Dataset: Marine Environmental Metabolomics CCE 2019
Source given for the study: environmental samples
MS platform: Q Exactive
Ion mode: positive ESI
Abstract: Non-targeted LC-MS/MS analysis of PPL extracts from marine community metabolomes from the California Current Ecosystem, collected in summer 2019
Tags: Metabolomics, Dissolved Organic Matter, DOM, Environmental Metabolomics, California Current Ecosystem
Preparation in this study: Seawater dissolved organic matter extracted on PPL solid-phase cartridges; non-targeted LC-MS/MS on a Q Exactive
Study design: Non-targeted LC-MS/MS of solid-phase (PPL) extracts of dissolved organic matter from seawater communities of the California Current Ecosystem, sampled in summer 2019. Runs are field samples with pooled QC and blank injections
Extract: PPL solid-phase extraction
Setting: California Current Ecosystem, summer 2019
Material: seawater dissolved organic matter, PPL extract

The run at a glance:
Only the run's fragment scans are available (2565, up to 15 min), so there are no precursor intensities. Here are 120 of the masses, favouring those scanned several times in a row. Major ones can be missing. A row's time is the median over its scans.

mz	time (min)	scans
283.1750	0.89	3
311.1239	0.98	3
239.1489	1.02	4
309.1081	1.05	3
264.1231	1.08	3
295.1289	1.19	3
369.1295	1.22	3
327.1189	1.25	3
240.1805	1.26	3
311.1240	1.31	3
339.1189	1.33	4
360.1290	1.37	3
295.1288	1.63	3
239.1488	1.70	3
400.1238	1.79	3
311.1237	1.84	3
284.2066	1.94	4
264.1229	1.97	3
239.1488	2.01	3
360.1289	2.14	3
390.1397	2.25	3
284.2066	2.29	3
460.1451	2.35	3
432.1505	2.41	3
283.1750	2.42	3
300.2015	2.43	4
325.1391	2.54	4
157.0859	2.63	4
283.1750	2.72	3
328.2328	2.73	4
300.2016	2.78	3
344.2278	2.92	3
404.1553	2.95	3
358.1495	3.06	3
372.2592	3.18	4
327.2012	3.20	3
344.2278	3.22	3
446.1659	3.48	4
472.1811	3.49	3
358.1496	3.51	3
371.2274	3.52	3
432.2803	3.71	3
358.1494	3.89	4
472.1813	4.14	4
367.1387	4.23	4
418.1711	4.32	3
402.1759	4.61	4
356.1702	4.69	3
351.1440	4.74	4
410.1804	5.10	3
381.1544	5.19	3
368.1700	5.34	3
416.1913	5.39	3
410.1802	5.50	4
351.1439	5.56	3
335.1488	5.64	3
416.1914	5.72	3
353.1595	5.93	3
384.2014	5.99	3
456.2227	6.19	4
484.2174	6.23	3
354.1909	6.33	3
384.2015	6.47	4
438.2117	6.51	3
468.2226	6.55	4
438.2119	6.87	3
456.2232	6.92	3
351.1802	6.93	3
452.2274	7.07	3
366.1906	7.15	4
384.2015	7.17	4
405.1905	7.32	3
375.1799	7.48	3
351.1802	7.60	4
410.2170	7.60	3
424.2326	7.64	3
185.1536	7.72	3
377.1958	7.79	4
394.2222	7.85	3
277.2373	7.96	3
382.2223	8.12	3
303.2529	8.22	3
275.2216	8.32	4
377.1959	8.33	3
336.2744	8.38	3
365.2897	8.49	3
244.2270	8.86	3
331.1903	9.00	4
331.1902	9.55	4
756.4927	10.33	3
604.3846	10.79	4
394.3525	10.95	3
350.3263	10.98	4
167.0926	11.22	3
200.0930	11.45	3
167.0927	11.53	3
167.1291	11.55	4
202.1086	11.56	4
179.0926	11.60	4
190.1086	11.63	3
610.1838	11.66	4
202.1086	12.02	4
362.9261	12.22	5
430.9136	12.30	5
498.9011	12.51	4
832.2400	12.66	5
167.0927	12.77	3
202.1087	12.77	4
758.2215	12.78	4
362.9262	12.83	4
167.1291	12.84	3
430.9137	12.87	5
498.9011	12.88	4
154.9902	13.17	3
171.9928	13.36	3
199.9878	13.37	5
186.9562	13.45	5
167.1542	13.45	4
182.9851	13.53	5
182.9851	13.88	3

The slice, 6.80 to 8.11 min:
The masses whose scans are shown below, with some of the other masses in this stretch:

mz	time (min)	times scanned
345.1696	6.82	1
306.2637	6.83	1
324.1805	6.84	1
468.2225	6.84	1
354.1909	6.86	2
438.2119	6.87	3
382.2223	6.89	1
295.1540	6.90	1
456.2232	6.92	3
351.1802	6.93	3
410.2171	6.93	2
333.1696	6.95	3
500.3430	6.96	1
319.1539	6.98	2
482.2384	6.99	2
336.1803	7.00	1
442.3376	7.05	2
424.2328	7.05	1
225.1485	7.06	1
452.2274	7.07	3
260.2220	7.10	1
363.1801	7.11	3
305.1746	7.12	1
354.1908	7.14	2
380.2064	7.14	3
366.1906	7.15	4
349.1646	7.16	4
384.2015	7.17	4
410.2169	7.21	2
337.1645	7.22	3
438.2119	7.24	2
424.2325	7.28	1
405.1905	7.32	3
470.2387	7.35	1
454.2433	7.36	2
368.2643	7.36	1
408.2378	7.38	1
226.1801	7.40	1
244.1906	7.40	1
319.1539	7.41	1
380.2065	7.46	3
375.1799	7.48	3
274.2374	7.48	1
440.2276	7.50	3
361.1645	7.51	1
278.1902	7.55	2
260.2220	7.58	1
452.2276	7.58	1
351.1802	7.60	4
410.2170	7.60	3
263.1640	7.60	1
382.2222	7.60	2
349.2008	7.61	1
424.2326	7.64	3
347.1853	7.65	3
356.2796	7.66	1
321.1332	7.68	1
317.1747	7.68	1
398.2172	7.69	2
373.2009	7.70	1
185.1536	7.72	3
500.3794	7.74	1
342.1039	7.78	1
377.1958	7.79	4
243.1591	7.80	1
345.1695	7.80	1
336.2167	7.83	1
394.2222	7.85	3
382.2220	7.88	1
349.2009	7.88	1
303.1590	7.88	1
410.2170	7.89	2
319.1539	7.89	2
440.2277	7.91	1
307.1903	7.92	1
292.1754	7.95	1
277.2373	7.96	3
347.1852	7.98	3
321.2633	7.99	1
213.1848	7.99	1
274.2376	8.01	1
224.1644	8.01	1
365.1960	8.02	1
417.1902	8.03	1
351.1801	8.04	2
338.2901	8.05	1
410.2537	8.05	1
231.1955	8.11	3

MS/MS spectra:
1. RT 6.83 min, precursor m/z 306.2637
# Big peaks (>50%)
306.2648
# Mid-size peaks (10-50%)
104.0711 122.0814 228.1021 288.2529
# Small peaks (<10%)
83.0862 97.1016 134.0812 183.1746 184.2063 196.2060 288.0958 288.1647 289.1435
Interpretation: Best ion formula, uncertain: C16H36NO4+. (p = 0.88).
Fragment ions:
83.0862 C6H11+
97.1016 C7H13+
104.0711 C4H10NO2+
122.0814 C4H12NO3+
134.0812 C5H12NO3+
184.2063 C12H26N+
196.2060 C13H26N+
306.2648 C16H36NO4+ (precursor)
Chance of each structure for C16H32O4 [M+NH4]+:
10,16-dihydroxyhexadecanoic acid, O=C(O)CCCCCCCCC(O)CCCCCCO, p=6%
8,16-dihydroxyhexadecanoic acid, O=C(O)CCCCCCC(O)CCCCCCCCO, p=5%
not listed, p=89%

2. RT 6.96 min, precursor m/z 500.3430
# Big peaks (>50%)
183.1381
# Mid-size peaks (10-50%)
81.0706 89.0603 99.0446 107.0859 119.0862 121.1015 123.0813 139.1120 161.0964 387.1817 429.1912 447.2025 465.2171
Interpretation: By mass alone: 139.1120 C9H15O+, 123.0813 C8H11O+, 121.1015 C9H13+, 119.0862 C9H11+, 107.0859 C8H11+, 99.0446 C5H7O2+, 89.0603 C4H9O2+, 81.0706 C6H9+. Often a marker: 89.0603 (polyethylene glycol unit); isomers are possible. No formula scored well. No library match.

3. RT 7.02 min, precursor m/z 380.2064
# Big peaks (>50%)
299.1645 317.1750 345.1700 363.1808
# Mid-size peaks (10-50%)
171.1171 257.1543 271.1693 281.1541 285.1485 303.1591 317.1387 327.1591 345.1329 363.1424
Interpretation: Ion C20H30NO6+, likely [M+NH4]+ of C20H26O6; structure open. (p = 0.98).
Fragment ions:
171.1171 C13H15+
257.1543 C17H21O2+
271.1693 C18H23O2+
281.1541 C19H21O2+
285.1485 C18H21O3+
299.1645 C19H23O3+
303.1591 C18H23O4+
317.1387 C18H21O5+
317.1750 C19H25O4+
327.1591 C20H23O4+
345.1700 C20H25O5+
363.1808 C20H27O6+

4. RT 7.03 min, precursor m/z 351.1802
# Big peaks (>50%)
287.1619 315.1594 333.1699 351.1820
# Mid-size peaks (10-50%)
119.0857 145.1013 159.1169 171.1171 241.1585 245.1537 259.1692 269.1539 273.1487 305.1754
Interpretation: Ion C19H27O6+, likely [M+H]+ of C19H26O6; structure open. (p = 0.94).
Fragment ions:
119.0857 C9H11+
145.1013 C11H13+
159.1169 C12H15+
171.1171 C13H15+
241.1585 C17H21O+
245.1537 C16H21O2+
259.1692 C17H23O2+
269.1539 C18H21O2+
273.1487 C17H21O3+
305.1754 C18H25O4+
315.1594 C19H23O4+
333.1699 C19H25O5+
351.1820 C19H27O6+ (precursor)

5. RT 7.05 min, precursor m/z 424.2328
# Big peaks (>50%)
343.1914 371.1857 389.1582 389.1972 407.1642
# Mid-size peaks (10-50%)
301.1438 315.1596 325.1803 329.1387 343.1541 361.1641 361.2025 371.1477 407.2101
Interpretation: Ion C22H34NO7+, likely [M+NH4]+ of C22H30O7; structure open. (p = 0.95).
Fragment ions:
315.1596 C19H23O4+
325.1803 C21H25O3+
329.1387 C19H21O5+
343.1541 C20H23O5+
343.1914 C21H27O4+
361.2025 C21H29O5+
371.1857 C22H27O5+
389.1972 C22H29O6+

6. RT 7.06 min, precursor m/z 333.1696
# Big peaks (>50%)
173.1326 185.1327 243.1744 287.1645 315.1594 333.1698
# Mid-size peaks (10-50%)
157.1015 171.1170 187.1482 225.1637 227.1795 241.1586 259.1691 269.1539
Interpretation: Ion formula C19H25O5+; adduct and structure open. (p = 1.00).
Fragment ions:
157.1015 C12H13+
171.1170 C13H15+
173.1326 C13H17+
185.1327 C14H17+
187.1482 C14H19+
225.1637 C17H21+
227.1795 C17H23+
241.1586 C17H21O+
243.1744 C17H23O+
259.1691 C17H23O2+
269.1539 C18H21O2+
287.1645 C18H23O3+
315.1594 C19H23O4+
333.1698 C19H25O5+ (precursor)

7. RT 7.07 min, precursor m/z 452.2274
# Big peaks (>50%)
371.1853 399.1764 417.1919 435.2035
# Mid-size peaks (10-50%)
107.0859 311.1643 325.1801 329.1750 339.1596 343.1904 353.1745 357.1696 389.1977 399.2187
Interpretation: Ion C23H34NO8+, likely [M+NH4]+ of C23H30O8; structure open. (p = 0.94).
Fragment ions:
107.0859 C8H11+
311.1643 C20H23O3+
325.1801 C21H25O3+
329.1750 C20H25O4+
339.1596 C21H23O4+
343.1904 C21H27O4+
371.1853 C22H27O5+
389.1977 C22H29O6+
417.1919 C23H29O7+
435.2035 C23H31O8+

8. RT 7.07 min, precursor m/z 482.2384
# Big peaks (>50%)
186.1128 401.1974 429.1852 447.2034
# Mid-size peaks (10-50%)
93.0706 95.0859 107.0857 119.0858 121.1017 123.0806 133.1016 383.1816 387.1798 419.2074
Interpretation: Ion formula C24H36NO9+; adduct and structure open. (p = 1.00).
Fragment ions:
93.0706 C7H9+
95.0859 C7H11+
107.0857 C8H11+
119.0858 C9H11+
121.1017 C9H13+
123.0806 C8H11O+
133.1016 C10H13+
186.1128 C9H16NO3+
401.1974 C23H29O6+
419.2074 C23H31O7+
447.2034 C24H31O8+

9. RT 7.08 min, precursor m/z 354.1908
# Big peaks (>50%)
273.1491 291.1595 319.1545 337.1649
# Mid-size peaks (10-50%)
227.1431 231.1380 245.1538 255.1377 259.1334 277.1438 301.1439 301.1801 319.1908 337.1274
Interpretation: Ion C18H28NO6+, likely [M+NH4]+ of C18H24O6; structure open. (p = 0.99).
Fragment ions:
227.1431 C16H19O+
231.1380 C15H19O2+
245.1538 C16H21O2+
259.1334 C16H19O3+
273.1491 C17H21O3+
277.1438 C16H21O4+
291.1595 C17H23O4+
301.1439 C18H21O4+
319.1545 C18H23O5+
337.1649 C18H25O6+

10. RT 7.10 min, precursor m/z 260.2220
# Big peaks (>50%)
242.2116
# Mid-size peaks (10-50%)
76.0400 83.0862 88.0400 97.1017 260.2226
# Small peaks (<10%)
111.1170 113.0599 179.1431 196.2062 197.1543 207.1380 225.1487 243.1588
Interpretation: Ion C14H30NO3+, likely [M+H]+ of C14H29NO3; structure open. (p = 0.96). Likely class: Carboxylic acids and derivatives.
Fragment ions:
76.0400 C2H6NO2+
83.0862 C6H11+
88.0400 C3H6NO2+
97.1017 C7H13+
111.1170 C8H15+
113.0599 C6H9O2+
179.1431 C12H19O+
196.2062 C13H26N+
197.1543 C12H21O2+
242.2116 C14H28NO2+
260.2226 C14H30NO3+ (precursor)
Chance of each structure for C14H29NO3 [M+H]+:
2-(2-hydroxydodecylamino)acetic acid, CCCCCCCCCCC(O)CNCC(=O)O, p=20%
not listed, p=80%

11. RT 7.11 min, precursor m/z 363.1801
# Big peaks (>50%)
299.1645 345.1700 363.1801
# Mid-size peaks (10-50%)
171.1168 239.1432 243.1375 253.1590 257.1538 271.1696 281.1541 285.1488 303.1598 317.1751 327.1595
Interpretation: Ion formula C20H27O6+; adduct and structure open. (p = 1.00).
Fragment ions:
171.1168 C13H15+
239.1432 C17H19O+
253.1590 C18H21O+
257.1538 C17H21O2+
271.1696 C18H23O2+
281.1541 C19H21O2+
285.1488 C18H21O3+
299.1645 C19H23O3+
303.1598 C18H23O4+
317.1751 C19H25O4+
327.1595 C20H23O4+
345.1700 C20H25O5+
363.1801 C20H27O6+ (precursor)

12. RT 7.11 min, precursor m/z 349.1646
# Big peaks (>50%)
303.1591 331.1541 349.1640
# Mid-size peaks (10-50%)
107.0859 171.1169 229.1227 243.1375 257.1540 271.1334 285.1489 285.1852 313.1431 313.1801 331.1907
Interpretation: Ion formula C19H25O6+; adduct and structure open. (p = 1.00).
Fragment ions:
107.0859 C8H11+
171.1169 C13H15+
229.1227 C15H17O2+
257.1540 C17H21O2+
271.1334 C17H19O3+
285.1489 C18H21O3+
303.1591 C18H23O4+
331.1541 C19H23O5+
349.1640 C19H25O6+ (precursor)

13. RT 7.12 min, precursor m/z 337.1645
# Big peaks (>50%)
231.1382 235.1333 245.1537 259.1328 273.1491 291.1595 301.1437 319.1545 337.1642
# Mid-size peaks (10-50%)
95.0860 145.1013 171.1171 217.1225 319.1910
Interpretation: Ion formula C18H25O6+; adduct and structure open. (p = 1.00).
Fragment ions:
95.0860 C7H11+
145.1013 C11H13+
171.1171 C13H15+
217.1225 C14H17O2+
231.1382 C15H19O2+
235.1333 C14H19O3+
245.1537 C16H21O2+
259.1328 C16H19O3+
273.1491 C17H21O3+
291.1595 C17H23O4+
301.1437 C18H21O4+
319.1545 C18H23O5+
337.1642 C18H25O6+ (precursor)

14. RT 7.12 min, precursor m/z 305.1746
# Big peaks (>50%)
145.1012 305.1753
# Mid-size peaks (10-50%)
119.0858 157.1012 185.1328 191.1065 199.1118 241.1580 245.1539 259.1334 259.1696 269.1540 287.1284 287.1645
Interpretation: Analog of parthenolide (C=C1C(=O)OC2C1CCC(C)=CCCC1(C)OC21); mass difference +56.0262, +C3H4O. (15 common, 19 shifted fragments) So [M+H]+ of C18H24O4. The scaffold is a hypothesis.
Fragment ions:
119.0858 C9H11+
145.1012 C11H13+
157.1012 C12H13+
185.1328 C14H17+
191.1065 C12H15O2+
199.1118 C14H15O+
245.1539 C16H21O2+
259.1334 C16H19O3+
259.1696 C17H23O2+
269.1540 C18H21O2+
287.1645 C18H23O3+
305.1753 C18H25O4+ (precursor)

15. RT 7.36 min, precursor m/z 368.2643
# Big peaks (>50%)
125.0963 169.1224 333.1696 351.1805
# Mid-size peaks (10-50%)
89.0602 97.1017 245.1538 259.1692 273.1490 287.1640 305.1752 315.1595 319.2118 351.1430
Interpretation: Ion C17H38NO7+, likely [M+NH4]+ of C17H34O7; structure open. Some main peaks are unassigned, so the spectrum may be mixed.

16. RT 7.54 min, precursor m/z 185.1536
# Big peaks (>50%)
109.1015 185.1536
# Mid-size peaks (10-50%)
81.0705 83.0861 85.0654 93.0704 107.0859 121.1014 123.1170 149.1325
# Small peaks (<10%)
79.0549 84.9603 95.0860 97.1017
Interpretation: Ion C11H21O2+, likely [M+H]+ of C11H20O2; structure open. (p = 0.91).
Fragment ions:
79.0549 C6H7+
81.0705 C6H9+
83.0861 C6H11+
85.0654 C5H9O+
93.0704 C7H9+
95.0860 C7H11+
97.1017 C7H13+
107.0859 C8H11+
109.1015 C8H13+
121.1014 C9H13+
123.1170 C9H15+
149.1325 C11H17+
185.1536 C11H21O2+ (precursor)

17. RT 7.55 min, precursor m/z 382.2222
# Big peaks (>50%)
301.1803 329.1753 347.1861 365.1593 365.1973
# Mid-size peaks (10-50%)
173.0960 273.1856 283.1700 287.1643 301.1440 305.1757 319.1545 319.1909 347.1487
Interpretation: Ion C20H32NO6+, likely [M+NH4]+ of C20H28O6; structure open. (p = 0.97).
Fragment ions:
173.0960 C12H13O+
273.1856 C18H25O2+
283.1700 C19H23O2+
287.1643 C18H23O3+
301.1440 C18H21O4+
301.1803 C19H25O3+
305.1757 C18H25O4+
319.1545 C18H23O5+
319.1909 C19H27O4+
329.1753 C20H25O4+
347.1861 C20H27O5+
365.1973 C20H29O6+

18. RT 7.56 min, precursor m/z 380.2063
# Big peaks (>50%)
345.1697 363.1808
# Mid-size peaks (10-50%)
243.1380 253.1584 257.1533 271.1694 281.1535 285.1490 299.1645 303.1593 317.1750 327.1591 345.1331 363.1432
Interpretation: Ion C20H30NO6+, likely [M+NH4]+ of C20H26O6; structure open. (p = 0.99).
Fragment ions:
243.1380 C16H19O2+
271.1694 C18H23O2+
281.1535 C19H21O2+
285.1490 C18H21O3+
299.1645 C19H23O3+
303.1593 C18H23O4+
317.1750 C19H25O4+
345.1697 C20H25O5+
363.1808 C20H27O6+

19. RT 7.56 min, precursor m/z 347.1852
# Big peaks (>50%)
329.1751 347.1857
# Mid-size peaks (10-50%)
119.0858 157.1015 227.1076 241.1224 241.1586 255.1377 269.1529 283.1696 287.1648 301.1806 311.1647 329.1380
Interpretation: Ion formula C20H27O5+; adduct and structure open. (p = 1.00).
Fragment ions:
119.0858 C9H11+
157.1015 C12H13+
227.1076 C15H15O2+
241.1224 C16H17O2+
241.1586 C17H21O+
283.1696 C19H23O2+
287.1648 C18H23O3+
301.1806 C19H25O3+
311.1647 C20H23O3+
329.1751 C20H25O4+
347.1857 C20H27O5+ (precursor)

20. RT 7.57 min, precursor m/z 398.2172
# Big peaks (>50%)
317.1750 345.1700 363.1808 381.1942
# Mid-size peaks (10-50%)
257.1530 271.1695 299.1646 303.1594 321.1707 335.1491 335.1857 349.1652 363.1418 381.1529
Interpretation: Ion C20H32NO7+, likely [M+NH4]+ of C20H28O7; structure open. (p = 0.95).
Fragment ions:
271.1695 C18H23O2+
299.1646 C19H23O3+
303.1594 C18H23O4+
317.1750 C19H25O4+
321.1707 C18H25O5+
335.1491 C18H23O6+
335.1857 C19H27O5+
345.1700 C20H25O5+
349.1652 C19H25O6+
363.1808 C20H27O6+

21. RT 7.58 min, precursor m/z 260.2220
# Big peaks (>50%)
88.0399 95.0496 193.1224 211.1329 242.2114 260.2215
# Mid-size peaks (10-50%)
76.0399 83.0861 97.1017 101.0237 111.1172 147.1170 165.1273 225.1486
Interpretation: Ion C14H30NO3+, likely [M+H]+ of C14H29NO3; structure open. (p = 0.96).
Fragment ions:
76.0399 C2H6NO2+
83.0861 C6H11+
88.0399 C3H6NO2+
95.0496 C6H7O+
97.1017 C7H13+
101.0237 C4H5O3+
111.1172 C8H15+
147.1170 C11H15+
165.1273 C11H17O+
242.2114 C14H28NO2+
260.2215 C14H30NO3+ (precursor)

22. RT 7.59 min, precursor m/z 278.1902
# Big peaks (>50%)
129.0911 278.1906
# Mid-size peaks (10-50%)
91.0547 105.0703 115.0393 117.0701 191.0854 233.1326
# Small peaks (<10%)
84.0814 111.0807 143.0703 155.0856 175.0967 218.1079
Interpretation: Ion formula C20H24N+; adduct and structure open. (p = 1.00).
Fragment ions:
84.0814 C5H10N+
91.0547 C7H7+
105.0703 C8H9+
117.0701 C9H9+
155.0856 C12H11+
191.0854 C15H11+
233.1326 C18H17+
278.1906 C20H24N+ (precursor)

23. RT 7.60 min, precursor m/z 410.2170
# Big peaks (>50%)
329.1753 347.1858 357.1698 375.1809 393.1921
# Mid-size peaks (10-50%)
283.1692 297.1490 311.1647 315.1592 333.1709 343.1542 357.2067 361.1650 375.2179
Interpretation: Ion C21H32NO7+, likely [M+NH4]+ of C21H28O7; structure open. (p = 0.96).
Fragment ions:
283.1692 C19H23O2+
297.1490 C19H21O3+
311.1647 C20H23O3+
315.1592 C19H23O4+
329.1753 C20H25O4+
333.1709 C19H25O5+
343.1542 C20H23O5+
347.1858 C20H27O5+
357.1698 C21H25O5+
361.1650 C20H25O6+
375.1809 C21H27O6+
393.1921 C21H29O7+

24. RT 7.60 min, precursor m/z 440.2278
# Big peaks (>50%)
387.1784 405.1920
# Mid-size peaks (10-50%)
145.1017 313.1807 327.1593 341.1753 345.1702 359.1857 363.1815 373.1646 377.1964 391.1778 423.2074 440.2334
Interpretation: Ion C22H34NO8+, likely [M+NH4]+ of C22H30O8; structure open. (p = 0.92).
Fragment ions:
145.1017 C11H13+
313.1807 C20H25O3+
327.1593 C20H23O4+
341.1753 C21H25O4+
345.1702 C20H25O5+
359.1857 C21H27O5+
363.1815 C20H27O6+
377.1964 C21H29O6+
405.1920 C22H29O7+
440.2334 C22H34NO8+ (precursor)

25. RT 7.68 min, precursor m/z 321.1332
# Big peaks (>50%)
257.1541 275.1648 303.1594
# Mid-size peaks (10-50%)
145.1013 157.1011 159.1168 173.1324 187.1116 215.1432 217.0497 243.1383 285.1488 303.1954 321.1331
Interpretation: Ion C17H21O6+, likely [M+H]+ of C17H20O6; structure open. (p = 0.82).
Fragment ions:
145.1013 C11H13+
157.1011 C12H13+
159.1168 C12H15+
173.1324 C13H17+
187.1116 C13H15O+
215.1432 C15H19O+
217.0497 C12H9O4+
243.1383 C16H19O2+
321.1331 C17H21O6+ (precursor)

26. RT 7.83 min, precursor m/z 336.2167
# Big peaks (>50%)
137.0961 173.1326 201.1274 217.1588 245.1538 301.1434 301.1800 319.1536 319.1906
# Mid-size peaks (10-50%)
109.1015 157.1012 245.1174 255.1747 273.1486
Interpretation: Ion C19H30NO4+, likely [M+NH4]+ of C19H26O4; structure open. (p = 0.98).
Fragment ions:
109.1015 C8H13+
137.0961 C9H13O+
157.1012 C12H13+
173.1326 C13H17+
201.1274 C14H17O+
217.1588 C15H21O+
245.1538 C16H21O2+
255.1747 C18H23O+
273.1486 C17H21O3+
301.1800 C19H25O3+
319.1906 C19H27O4+

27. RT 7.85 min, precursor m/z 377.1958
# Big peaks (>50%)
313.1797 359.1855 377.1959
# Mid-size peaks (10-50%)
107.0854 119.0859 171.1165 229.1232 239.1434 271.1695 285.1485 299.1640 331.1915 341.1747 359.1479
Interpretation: Ion C21H29O6+, likely [M+H]+ of C21H28O6; structure open. (p = 0.86).
Fragment ions:
107.0854 C8H11+
119.0859 C9H11+
171.1165 C13H15+
229.1232 C15H17O2+
239.1434 C17H19O+
271.1695 C18H23O2+
285.1485 C18H21O3+
331.1915 C20H27O4+
359.1855 C21H27O5+
377.1959 C21H29O6+ (precursor)

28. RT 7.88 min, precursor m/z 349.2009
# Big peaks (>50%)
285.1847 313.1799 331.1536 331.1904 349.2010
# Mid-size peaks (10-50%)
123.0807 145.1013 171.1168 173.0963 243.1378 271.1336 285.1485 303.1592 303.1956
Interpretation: Ion C20H29O5+, likely [M+H]+ of C20H28O5; structure open. (p = 0.85).
Fragment ions:
123.0807 C8H11O+
145.1013 C11H13+
171.1168 C13H15+
173.0963 C12H13O+
243.1378 C16H19O2+
271.1336 C17H19O3+
285.1485 C18H21O3+
303.1592 C18H23O4+
303.1956 C19H27O3+
313.1799 C20H25O3+
349.2010 C20H29O5+ (precursor)

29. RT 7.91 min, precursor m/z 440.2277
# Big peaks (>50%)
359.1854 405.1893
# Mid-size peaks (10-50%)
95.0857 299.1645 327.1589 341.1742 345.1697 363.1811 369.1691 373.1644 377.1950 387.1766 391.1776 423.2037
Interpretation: Ion C22H34NO8+, likely [M+NH4]+ of C22H30O8; structure open. (p = 0.97).
Fragment ions:
95.0857 C7H11+
299.1645 C19H23O3+
345.1697 C20H25O5+
359.1854 C21H27O5+
363.1811 C20H27O6+
391.1776 C21H27O7+
423.2037 C22H31O8+

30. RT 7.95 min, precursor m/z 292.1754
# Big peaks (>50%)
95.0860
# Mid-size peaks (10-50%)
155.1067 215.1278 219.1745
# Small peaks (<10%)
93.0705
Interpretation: Ion C13H26NO6+, likely [M+NH4]+ of C13H22O6; structure open. (p = 0.99). Likely class: Carboxylic acids and derivatives.
Fragment ions:
95.0860 C7H11+
155.1067 C9H15O2+
215.1278 C11H19O4+

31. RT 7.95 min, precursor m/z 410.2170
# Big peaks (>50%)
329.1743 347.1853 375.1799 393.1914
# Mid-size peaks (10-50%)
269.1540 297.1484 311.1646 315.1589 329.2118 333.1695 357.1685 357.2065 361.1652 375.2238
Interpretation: Ion C21H32NO7+, likely [M+NH4]+ of C21H28O7; structure open. (p = 0.97).
Fragment ions:
269.1540 C18H21O2+
311.1646 C20H23O3+
347.1853 C20H27O5+
361.1652 C20H25O6+
393.1914 C21H29O7+

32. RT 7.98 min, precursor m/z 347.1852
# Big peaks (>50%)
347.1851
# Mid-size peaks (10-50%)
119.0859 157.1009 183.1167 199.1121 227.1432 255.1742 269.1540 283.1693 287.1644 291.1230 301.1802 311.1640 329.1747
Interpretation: Ion formula C20H27O5+; adduct and structure open. (p = 1.00).
Fragment ions:
119.0859 C9H11+
157.1009 C12H13+
183.1167 C14H15+
199.1121 C14H15O+
227.1432 C16H19O+
255.1742 C18H23O+
269.1540 C18H21O2+
283.1693 C19H23O2+
287.1644 C18H23O3+
291.1230 C16H19O5+
301.1802 C19H25O3+
347.1851 C20H27O5+ (precursor)

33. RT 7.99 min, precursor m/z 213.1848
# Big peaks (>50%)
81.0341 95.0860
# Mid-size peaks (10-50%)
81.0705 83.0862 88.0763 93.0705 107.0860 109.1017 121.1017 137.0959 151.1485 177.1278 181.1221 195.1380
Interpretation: Ion C13H25O2+, likely [M+H]+ of C13H24O2; structure open. (p = 0.73).
Fragment ions:
81.0341 C5H5O+
81.0705 C6H9+
83.0862 C6H11+
93.0705 C7H9+
95.0860 C7H11+
107.0860 C8H11+
109.1017 C8H13+
151.1485 C11H19+

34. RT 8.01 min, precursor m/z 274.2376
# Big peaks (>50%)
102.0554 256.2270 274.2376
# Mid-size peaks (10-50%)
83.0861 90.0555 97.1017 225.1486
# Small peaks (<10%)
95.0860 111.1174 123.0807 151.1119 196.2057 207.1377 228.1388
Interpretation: Ion C15H32NO3+, likely [M+H]+ of C15H31NO3; structure open. (p = 0.95).
Fragment ions:
83.0861 C6H11+
90.0555 C3H8NO2+
95.0860 C7H11+
97.1017 C7H13+
102.0554 C4H8NO2+
111.1174 C8H15+
123.0807 C8H11O+
196.2057 C13H26N+
256.2270 C15H30NO2+
274.2376 C15H32NO3+ (precursor)

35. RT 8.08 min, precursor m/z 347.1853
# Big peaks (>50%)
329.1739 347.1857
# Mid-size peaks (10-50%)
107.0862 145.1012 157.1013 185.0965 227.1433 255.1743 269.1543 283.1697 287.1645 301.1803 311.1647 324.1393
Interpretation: Ion formula C20H27O5+; adduct and structure open. (p = 0.99).
Fragment ions:
107.0862 C8H11+
145.1012 C11H13+
157.1013 C12H13+
185.0965 C13H13O+
227.1433 C16H19O+
255.1743 C18H23O+
269.1543 C18H21O2+
283.1697 C19H23O2+
287.1645 C18H23O3+
301.1803 C19H25O3+
311.1647 C20H23O3+
347.1857 C20H27O5+ (precursor)

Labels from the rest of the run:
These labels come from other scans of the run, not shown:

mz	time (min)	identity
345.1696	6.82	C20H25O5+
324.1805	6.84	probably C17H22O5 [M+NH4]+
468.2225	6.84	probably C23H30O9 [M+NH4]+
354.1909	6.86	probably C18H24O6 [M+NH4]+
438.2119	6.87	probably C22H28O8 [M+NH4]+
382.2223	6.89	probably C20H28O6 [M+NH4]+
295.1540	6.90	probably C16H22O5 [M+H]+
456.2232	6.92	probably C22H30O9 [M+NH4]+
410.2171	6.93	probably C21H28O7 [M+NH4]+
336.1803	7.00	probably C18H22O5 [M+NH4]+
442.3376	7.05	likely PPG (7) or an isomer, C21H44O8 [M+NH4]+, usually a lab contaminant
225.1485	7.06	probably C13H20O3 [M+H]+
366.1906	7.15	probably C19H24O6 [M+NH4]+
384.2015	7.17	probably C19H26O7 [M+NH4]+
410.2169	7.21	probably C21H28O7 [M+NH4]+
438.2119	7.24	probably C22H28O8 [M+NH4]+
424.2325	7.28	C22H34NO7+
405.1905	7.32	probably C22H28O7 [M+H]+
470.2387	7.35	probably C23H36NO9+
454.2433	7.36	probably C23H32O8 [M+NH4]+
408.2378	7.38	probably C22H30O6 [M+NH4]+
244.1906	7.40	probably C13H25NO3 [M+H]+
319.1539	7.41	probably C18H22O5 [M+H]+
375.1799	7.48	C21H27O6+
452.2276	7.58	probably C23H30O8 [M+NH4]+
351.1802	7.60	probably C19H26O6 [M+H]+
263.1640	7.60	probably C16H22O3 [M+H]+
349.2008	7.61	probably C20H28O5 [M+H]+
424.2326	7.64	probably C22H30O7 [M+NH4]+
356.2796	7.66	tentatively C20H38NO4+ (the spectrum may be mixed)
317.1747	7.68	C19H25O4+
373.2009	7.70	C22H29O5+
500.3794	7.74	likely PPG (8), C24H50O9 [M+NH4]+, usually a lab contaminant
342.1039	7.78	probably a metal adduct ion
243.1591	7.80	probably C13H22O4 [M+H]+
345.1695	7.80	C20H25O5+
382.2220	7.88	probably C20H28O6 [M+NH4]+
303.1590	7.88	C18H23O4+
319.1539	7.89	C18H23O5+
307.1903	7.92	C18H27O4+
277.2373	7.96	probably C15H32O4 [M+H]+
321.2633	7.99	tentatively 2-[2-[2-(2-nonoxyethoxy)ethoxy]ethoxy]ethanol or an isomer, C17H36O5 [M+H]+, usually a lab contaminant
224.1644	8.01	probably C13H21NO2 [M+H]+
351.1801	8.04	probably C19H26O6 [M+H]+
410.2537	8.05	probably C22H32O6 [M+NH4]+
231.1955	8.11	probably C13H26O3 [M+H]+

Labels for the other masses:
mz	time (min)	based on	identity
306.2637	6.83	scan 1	tentatively C16H36NO4+
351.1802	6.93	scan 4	probably C19H26O6 [M+H]+
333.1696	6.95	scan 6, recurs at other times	C19H25O5+ (perhaps background, or a peak's tail)
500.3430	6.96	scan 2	unknown
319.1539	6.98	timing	probably [M+H]+ of the molecule that gives 336.1803 (C18H22O5)
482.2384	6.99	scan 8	C24H36NO9+
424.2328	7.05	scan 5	probably C22H30O7 [M+NH4]+
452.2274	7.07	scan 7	probably C23H30O8 [M+NH4]+
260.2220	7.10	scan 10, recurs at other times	probably C14H29NO3 [M+H]+ (perhaps background, or a peak's tail)
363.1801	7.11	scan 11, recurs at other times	C20H27O6+ (perhaps background, or a peak's tail)
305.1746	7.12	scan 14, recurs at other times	probably C18H24O4 [M+H]+ (perhaps background, or a peak's tail)
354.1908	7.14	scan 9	probably C18H24O6 [M+NH4]+
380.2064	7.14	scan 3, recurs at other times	probably C20H26O6 [M+NH4]+ (perhaps background, or a peak's tail)
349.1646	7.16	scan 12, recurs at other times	C19H25O6+ (perhaps background, or a peak's tail)
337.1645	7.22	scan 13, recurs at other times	C18H25O6+ (perhaps background, or a peak's tail)
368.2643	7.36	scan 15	probably C17H34O7 [M+NH4]+ (the spectrum may be mixed)
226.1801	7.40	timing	probably [M+H-H2O]+ of the molecule that gives 244.1906 (C13H25NO3)
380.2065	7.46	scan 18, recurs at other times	probably C20H26O6 [M+NH4]+ (perhaps background, or a peak's tail)
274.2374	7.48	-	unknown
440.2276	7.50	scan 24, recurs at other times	probably C22H30O8 [M+NH4]+ (perhaps background, or a peak's tail)
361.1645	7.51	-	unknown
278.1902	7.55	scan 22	C20H24N+
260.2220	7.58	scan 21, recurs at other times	probably C14H29NO3 [M+H]+ (perhaps background, or a peak's tail)
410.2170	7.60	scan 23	probably C21H28O7 [M+NH4]+
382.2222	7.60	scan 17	probably C20H28O6 [M+NH4]+
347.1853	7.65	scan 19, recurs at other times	C20H27O5+ (perhaps background, or a peak's tail)
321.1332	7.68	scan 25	probably C17H20O6 [M+H]+
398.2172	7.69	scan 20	probably C20H28O7 [M+NH4]+
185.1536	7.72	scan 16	probably C11H20O2 [M+H]+
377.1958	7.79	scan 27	probably C21H28O6 [M+H]+
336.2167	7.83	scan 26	probably C19H26O4 [M+NH4]+
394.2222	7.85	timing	probably [M+NH4]+ of the molecule that gives 377.1958 (C21H28O6)
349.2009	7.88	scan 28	probably C20H28O5 [M+H]+
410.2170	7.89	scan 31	probably C21H28O7 [M+NH4]+
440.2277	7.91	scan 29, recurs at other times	probably C22H30O8 [M+NH4]+ (perhaps background, or a peak's tail)
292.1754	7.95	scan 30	probably C13H22O6 [M+NH4]+
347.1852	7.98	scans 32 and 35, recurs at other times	C20H27O5+ (perhaps background, or a peak's tail)
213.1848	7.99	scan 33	probably C13H24O2 [M+H]+
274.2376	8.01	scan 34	probably C15H31NO3 [M+H]+
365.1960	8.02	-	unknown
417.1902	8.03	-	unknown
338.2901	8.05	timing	probably [M+NH4]+ of the molecule that gives 321.2633 (C17H36O5), usually a lab contaminant

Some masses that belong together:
- At 7.00 min, 2 masses probably come from one molecule, C18H22O5: 336.1803 [M+NH4]+ and 319.1539 [M+H]+.
- At 7.40 min, 2 masses probably come from one molecule, C13H25NO3: 244.1906 [M+H]+ and 226.1801 [M+H-H2O]+.
- At 7.79 min, 2 masses probably come from one molecule, C21H28O6: 377.1958 [M+H]+ and 394.2222 [M+NH4]+.
- At 7.99 min, 2 masses probably come from one molecule, tentatively 2-[2-[2-(2-nonoxyethoxy)ethoxy]ethoxy]ethanol or an isomer (C17H36O5), usually a lab contaminant: 321.2633 [M+H]+ and 338.2901 [M+NH4]+.